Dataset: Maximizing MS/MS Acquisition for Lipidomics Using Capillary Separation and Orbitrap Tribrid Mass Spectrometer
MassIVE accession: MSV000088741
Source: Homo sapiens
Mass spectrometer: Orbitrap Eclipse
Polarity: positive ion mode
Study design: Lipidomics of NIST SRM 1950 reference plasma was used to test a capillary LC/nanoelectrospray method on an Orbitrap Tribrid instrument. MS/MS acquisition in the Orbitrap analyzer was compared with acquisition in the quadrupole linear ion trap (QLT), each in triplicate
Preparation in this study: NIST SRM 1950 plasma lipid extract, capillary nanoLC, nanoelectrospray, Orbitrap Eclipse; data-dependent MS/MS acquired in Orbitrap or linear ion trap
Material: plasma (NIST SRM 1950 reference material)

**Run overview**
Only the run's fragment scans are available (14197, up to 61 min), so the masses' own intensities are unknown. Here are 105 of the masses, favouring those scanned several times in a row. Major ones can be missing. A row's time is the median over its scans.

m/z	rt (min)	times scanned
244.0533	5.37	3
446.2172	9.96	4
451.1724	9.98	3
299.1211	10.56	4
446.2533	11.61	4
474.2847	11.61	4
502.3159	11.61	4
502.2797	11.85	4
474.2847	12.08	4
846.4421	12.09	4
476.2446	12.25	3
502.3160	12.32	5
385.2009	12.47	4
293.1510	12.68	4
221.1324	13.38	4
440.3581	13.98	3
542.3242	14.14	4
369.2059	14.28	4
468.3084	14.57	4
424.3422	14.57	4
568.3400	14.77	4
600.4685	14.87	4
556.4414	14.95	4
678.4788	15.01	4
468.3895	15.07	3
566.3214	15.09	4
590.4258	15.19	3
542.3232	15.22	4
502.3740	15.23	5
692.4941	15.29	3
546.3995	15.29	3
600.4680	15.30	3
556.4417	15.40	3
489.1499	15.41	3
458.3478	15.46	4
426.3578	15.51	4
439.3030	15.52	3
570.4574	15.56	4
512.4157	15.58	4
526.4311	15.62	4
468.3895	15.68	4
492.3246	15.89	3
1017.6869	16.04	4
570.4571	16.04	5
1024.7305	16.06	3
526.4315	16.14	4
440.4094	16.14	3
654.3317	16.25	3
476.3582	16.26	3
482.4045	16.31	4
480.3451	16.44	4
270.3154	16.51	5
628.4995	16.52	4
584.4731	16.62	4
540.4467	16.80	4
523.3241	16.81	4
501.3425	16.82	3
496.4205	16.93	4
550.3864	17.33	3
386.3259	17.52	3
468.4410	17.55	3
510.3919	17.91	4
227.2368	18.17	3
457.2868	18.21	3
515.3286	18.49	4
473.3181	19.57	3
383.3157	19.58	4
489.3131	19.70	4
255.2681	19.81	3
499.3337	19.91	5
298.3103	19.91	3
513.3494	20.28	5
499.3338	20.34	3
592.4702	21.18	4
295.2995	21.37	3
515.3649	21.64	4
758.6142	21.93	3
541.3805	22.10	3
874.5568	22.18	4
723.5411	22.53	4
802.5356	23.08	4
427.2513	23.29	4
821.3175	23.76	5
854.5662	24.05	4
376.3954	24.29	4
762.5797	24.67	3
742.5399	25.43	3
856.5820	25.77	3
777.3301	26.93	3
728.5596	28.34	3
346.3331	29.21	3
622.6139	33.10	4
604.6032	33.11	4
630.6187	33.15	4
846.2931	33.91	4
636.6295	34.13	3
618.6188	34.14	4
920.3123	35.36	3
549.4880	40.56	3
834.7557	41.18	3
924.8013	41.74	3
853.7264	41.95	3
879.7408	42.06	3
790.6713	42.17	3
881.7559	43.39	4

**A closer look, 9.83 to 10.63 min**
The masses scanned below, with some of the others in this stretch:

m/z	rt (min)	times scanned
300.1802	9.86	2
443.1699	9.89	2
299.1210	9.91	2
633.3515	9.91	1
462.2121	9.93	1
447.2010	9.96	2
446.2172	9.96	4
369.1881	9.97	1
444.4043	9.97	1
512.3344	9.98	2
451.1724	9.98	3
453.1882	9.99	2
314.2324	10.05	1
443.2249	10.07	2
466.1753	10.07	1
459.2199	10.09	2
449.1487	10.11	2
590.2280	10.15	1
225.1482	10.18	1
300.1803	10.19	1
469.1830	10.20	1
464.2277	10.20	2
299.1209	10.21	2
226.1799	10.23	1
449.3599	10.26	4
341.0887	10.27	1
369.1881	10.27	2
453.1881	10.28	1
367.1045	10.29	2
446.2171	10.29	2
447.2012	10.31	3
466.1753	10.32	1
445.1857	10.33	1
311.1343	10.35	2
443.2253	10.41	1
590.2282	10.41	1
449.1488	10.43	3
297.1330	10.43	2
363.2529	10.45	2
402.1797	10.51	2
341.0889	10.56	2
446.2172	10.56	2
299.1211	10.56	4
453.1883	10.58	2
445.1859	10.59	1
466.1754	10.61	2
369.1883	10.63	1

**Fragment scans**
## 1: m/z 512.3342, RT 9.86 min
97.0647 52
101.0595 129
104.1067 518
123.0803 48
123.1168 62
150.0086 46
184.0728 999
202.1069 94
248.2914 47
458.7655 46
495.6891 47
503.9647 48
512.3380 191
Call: Tentatively the lipid LPC 16:0;O (C24H50NO8P, [M+H]+). Estimated probability 0.92.
Annotated peaks: 97.0647 C6H9O+; 101.0595 C5H9O2+; 104.1067 C5H14NO+; 123.0803 C8H11O+; 123.1168 C9H15+; 184.0728 C5H15NO4P+; 202.1069 C9H16NO4+; 512.3380 C24H51NO8P+ precursor

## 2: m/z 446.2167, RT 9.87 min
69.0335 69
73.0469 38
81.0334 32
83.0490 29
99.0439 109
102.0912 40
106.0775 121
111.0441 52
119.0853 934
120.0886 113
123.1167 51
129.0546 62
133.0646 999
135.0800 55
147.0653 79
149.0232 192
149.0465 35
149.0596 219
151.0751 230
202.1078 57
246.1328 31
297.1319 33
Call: Likely formula C24H28O7 ([M+NH4]+, ion C24H32NO7+). Estimated probability 0.81.
Annotated peaks: 69.0335 C4H5O+; 99.0439 C5H7O2+; 106.0775 C8H10+•; 111.0441 C6H7O2+; 119.0853 C9H11+; 123.1167 C9H15+; 129.0546 C6H9O3+; 133.0646 C9H9O+; 135.0800 C9H11O+; 147.0653 C6H11O4+; 149.0232 C8H5O3+; 149.0596 C9H9O2+; 151.0751 C9H11O2+; 202.1078 C9H16NO4+

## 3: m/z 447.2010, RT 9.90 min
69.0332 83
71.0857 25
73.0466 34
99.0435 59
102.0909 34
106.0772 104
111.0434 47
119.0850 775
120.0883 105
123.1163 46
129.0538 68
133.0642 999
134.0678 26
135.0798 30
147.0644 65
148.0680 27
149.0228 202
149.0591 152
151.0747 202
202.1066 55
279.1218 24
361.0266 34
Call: Likely formula C24H30O8 ([M+H]+, ion C24H31O8+). Estimated probability 0.82.
Annotated peaks: 69.0332 C4H5O+; 99.0435 C5H7O2+; 106.0772 C8H10+•; 111.0434 C6H7O2+; 119.0850 C9H11+; 123.1163 C9H15+; 129.0538 C6H9O3+; 133.0642 C9H9O+; 147.0644 C6H11O4+; 149.0228 C8H5O3+; 149.0591 C9H9O2+; 151.0747 C9H11O2+

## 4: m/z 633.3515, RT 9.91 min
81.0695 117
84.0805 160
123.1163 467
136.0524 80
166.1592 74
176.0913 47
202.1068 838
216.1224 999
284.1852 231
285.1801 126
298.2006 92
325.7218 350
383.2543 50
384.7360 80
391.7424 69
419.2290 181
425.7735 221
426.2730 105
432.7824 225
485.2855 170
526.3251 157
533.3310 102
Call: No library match. No confident formula. Fragments with one fitting formula: 166.1592 C11H20N+, 123.1163 C9H15+, 84.0805 C5H10N+, 81.0695 C6H9+. Often a marker: 84.0805 (lysine or pipecolate immonium); isomers are possible.

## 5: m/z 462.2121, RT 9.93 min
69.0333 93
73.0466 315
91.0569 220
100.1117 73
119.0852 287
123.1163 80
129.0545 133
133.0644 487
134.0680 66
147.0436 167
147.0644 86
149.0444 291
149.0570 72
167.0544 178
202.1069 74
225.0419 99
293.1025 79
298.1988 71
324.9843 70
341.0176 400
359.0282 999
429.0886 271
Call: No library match. No confident formula. Fragments with one fitting formula: 129.0545 C6H9O3+, 123.1163 C9H15+, 119.0852 C9H11+, 100.1117 C6H14N+, 69.0333 C4H5O+.

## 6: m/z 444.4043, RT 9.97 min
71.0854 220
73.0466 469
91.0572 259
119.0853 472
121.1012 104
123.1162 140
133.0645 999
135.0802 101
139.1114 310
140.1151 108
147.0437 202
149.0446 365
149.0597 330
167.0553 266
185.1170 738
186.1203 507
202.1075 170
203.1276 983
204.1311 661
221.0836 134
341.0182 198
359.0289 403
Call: Ion formula probably C26H54NO4+.

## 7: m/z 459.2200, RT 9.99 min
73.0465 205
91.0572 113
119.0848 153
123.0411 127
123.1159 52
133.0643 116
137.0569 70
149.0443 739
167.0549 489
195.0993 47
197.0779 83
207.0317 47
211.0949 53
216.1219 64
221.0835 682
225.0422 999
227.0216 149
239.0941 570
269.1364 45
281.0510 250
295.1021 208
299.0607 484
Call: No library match. No confident formula. Fragments with one fitting formula: 149.0443 C5H9O5+, 123.1159 C9H15+, 119.0848 C9H11+.

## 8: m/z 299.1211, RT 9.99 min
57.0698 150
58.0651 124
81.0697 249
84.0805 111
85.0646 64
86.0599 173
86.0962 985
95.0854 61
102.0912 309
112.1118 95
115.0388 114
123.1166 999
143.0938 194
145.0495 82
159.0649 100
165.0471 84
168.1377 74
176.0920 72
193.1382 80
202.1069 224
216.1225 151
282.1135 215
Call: Likely formula C17H18N2OS ([M+H]+, ion C17H19N2OS+). This scan alone may not settle the call. Estimated probability 0.91.
Annotated peaks: 57.0698 C4H9+; 58.0651 C3H8N+; 81.0697 C6H9+; 84.0805 C5H10N+; 85.0646 C5H9O+; 86.0599 C4H8NO+; 86.0962 C5H12N+; 95.0854 C7H11+; 102.0912 C5H12NO+; 112.1118 C7H14N+; 123.1166 C9H15+; 165.0471 C8H9N2S+
Possible structures for C17H18N2OS [M+H]+ (probability): Cc1ccc2nc(SCC(C)(O)c3ccccc3)[nH]c2c1 (21%); none of these (79%)

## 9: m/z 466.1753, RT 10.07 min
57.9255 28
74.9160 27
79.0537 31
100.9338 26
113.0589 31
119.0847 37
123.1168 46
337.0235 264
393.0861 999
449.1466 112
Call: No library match. No confident formula. Losses from the precursor: NH3 to 449.1466.

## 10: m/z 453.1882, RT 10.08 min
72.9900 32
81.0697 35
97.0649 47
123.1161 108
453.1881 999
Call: Ion formula probably C24H30NaO7+. This scan alone may not settle the call. Estimated probability 0.88.
Annotated peaks: 81.0697 C6H9+; 97.0649 C6H9O+; 123.1161 C9H15+; 453.1881 C24H30NaO7+ precursor

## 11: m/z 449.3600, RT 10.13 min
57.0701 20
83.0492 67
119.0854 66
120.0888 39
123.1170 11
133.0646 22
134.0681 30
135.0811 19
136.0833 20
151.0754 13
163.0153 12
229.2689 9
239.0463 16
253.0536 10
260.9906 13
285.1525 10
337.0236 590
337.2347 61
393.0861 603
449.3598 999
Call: Ion formula probably C26H50NaO4+. Much of the strong signal is not assigned to this ion.

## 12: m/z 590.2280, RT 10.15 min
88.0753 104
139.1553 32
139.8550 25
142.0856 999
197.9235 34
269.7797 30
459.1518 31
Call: Ion formula probably C27H36N5O8S+. Estimated probability 0.55.
Annotated peaks: 88.0753 C4H10NO+; 142.0856 C7H12NO2+

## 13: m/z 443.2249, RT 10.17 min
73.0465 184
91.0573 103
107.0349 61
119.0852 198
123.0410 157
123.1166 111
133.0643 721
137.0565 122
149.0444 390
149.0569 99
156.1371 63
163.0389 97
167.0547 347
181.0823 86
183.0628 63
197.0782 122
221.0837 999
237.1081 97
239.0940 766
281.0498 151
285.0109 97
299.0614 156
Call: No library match. No confident formula. Fragments with one fitting formula: 149.0444 C5H9O5+, 123.1166 C9H15+, 119.0852 C9H11+, 107.0349 C4H3N4+.

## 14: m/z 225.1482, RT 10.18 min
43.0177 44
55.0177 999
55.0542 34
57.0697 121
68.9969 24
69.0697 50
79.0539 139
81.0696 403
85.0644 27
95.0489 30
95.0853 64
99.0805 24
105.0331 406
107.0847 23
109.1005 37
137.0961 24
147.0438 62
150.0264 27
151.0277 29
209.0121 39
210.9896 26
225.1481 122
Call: Likely formula C13H20O3 ([M+H]+, ion C13H21O3+). Estimated probability 0.82.
Annotated peaks: 43.0177 C2H3O+; 55.0177 C3H3O+; 57.0697 C4H9+; 69.0697 C5H9+; 79.0539 C6H7+; 81.0696 C6H9+; 95.0853 C7H11+; 105.0331 C7H5O+; 225.1481 C13H21O3+ precursor

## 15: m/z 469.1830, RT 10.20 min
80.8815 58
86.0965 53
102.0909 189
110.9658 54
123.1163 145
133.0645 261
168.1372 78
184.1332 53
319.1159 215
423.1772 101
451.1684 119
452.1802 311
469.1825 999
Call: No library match. No confident formula. Losses from the precursor: CH2O2 to 423.1772. Fragments with one fitting formula: 123.1163 C9H15+, 102.0909 C5H12NO+, 86.0965 C5H12N+. Often a marker: 86.0965 (leucine or isoleucine immonium); isomers are possible.

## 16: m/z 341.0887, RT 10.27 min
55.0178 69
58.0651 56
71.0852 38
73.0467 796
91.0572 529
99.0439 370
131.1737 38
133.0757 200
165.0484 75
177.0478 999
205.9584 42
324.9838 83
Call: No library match. No confident formula. Fragments with one fitting formula: 133.0757 C8H9N2+, 99.0439 C5H7O2+, 58.0651 C3H8N+, 55.0178 C3H3O+.

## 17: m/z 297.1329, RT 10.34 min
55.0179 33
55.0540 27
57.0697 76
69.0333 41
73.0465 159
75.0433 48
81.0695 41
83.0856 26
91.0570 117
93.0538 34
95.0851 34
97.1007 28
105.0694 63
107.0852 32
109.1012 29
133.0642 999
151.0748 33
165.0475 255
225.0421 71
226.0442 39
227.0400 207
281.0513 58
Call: Ion formula probably C15H21O6+. Estimated probability 0.66.
Annotated peaks: 57.0697 C4H9+; 69.0333 C4H5O+; 75.0433 C3H7O2+; 81.0695 C6H9+; 105.0694 C8H9+; 133.0642 C9H9O+

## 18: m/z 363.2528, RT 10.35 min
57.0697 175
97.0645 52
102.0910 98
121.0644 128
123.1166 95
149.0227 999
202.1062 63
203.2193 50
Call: [M+H]+ of C22H34O4; probably Diheptyl phthalate, CCCCCCCOC(=O)c1ccccc1C(=O)OCCCCCCC or a near isomer. Estimated probability 0.75. Class: Benzene and substituted derivatives.
Annotated peaks: 57.0697 C4H9+; 97.0645 C6H9O+; 121.0644 C8H9O+; 123.1166 C9H15+; 149.0227 C8H5O3+

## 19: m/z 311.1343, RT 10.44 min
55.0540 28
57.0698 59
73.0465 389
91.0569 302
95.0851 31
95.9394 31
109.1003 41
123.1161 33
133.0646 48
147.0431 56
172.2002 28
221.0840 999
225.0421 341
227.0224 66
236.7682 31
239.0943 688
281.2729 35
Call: Likely siloxane background ion. Estimated probability 0.95.

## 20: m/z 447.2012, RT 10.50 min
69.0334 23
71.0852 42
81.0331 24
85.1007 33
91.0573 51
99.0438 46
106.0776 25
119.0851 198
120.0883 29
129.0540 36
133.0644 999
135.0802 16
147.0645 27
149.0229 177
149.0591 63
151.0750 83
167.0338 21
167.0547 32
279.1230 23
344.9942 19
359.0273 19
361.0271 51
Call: Likely formula C24H30O8 ([M+H]+, ion C24H31O8+). Estimated probability 0.83.
Annotated peaks: 71.0852 C5H11+; 99.0438 C5H7O2+; 119.0851 C9H11+; 133.0644 C9H9O+; 149.0229 C8H5O3+; 149.0591 C9H9O2+; 151.0750 C9H11O2+

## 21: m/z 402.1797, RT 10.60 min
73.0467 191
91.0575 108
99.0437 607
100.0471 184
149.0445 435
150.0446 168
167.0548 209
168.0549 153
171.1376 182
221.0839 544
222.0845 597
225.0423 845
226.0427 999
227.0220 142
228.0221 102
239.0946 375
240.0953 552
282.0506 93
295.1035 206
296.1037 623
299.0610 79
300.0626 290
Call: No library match. No confident formula. Fragments with one fitting formula: 171.1376 C10H19O2+, 168.0549 C10H6N3+, 99.0437 C5H7O2+.

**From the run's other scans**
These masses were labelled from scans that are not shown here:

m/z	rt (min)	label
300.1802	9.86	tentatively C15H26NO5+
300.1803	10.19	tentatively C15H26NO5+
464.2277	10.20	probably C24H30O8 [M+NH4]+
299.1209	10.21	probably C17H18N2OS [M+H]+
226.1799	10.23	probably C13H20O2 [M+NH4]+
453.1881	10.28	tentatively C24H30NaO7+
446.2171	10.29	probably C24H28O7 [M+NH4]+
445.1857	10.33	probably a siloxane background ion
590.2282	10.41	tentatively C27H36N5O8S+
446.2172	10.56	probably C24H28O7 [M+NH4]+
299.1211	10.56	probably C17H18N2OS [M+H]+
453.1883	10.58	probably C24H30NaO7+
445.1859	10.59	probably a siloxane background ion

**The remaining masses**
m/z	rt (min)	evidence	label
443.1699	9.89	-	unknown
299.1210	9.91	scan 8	probably C17H18N2OS [M+H]+
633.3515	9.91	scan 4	unknown
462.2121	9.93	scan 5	unknown
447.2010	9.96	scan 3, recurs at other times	probably C24H30O8 [M+H]+ (perhaps background, or a peak's tail)
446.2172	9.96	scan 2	probably C24H28O7 [M+NH4]+
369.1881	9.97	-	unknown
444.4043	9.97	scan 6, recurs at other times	tentatively C26H54NO4+ (perhaps background, or a peak's tail)
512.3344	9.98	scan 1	tentatively LPC 16:0;O, C24H50NO8P [M+H]+
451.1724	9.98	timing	probably [M+Na]+ of the molecule that gives 446.2172 (C24H28O7)
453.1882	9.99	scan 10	tentatively C24H30NaO7+
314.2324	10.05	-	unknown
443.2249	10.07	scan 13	unknown
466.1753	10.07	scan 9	unknown
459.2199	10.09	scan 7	unknown
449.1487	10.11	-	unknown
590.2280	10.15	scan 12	tentatively C27H36N5O8S+
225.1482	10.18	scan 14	probably C13H20O3 [M+H]+
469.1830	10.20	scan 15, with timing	probably [M+Na]+ of the molecule that gives 464.2277 (C24H30O8)
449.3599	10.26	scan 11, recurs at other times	tentatively C26H50NaO4+ (the spectrum may be mixed) (perhaps background, or a peak's tail)
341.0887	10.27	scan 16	unknown
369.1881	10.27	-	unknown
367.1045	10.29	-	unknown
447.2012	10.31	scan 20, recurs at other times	probably C24H30O8 [M+H]+ (perhaps background, or a peak's tail)
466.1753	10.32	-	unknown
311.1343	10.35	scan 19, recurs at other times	probably a siloxane background ion (perhaps background, or a peak's tail)
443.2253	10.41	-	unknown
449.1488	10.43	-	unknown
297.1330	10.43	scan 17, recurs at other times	tentatively C15H21O6+ (perhaps background, or a peak's tail)
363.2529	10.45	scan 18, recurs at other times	likely Diheptyl phthalate or an isomer, C22H34O4 [M+H]+, usually a lab contaminant (perhaps background, or a peak's tail)
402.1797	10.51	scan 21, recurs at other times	unknown (perhaps background, or a peak's tail)
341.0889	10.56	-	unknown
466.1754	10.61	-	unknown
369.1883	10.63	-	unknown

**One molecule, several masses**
- At 9.96 min, 2 masses probably come from one molecule, C24H28O7: 446.2172 [M+NH4]+ and 451.1724 [M+Na]+.
- At 10.20 min, 2 masses probably come from one molecule, C24H30O8: 464.2277 [M+NH4]+ and 469.1830 [M+Na]+.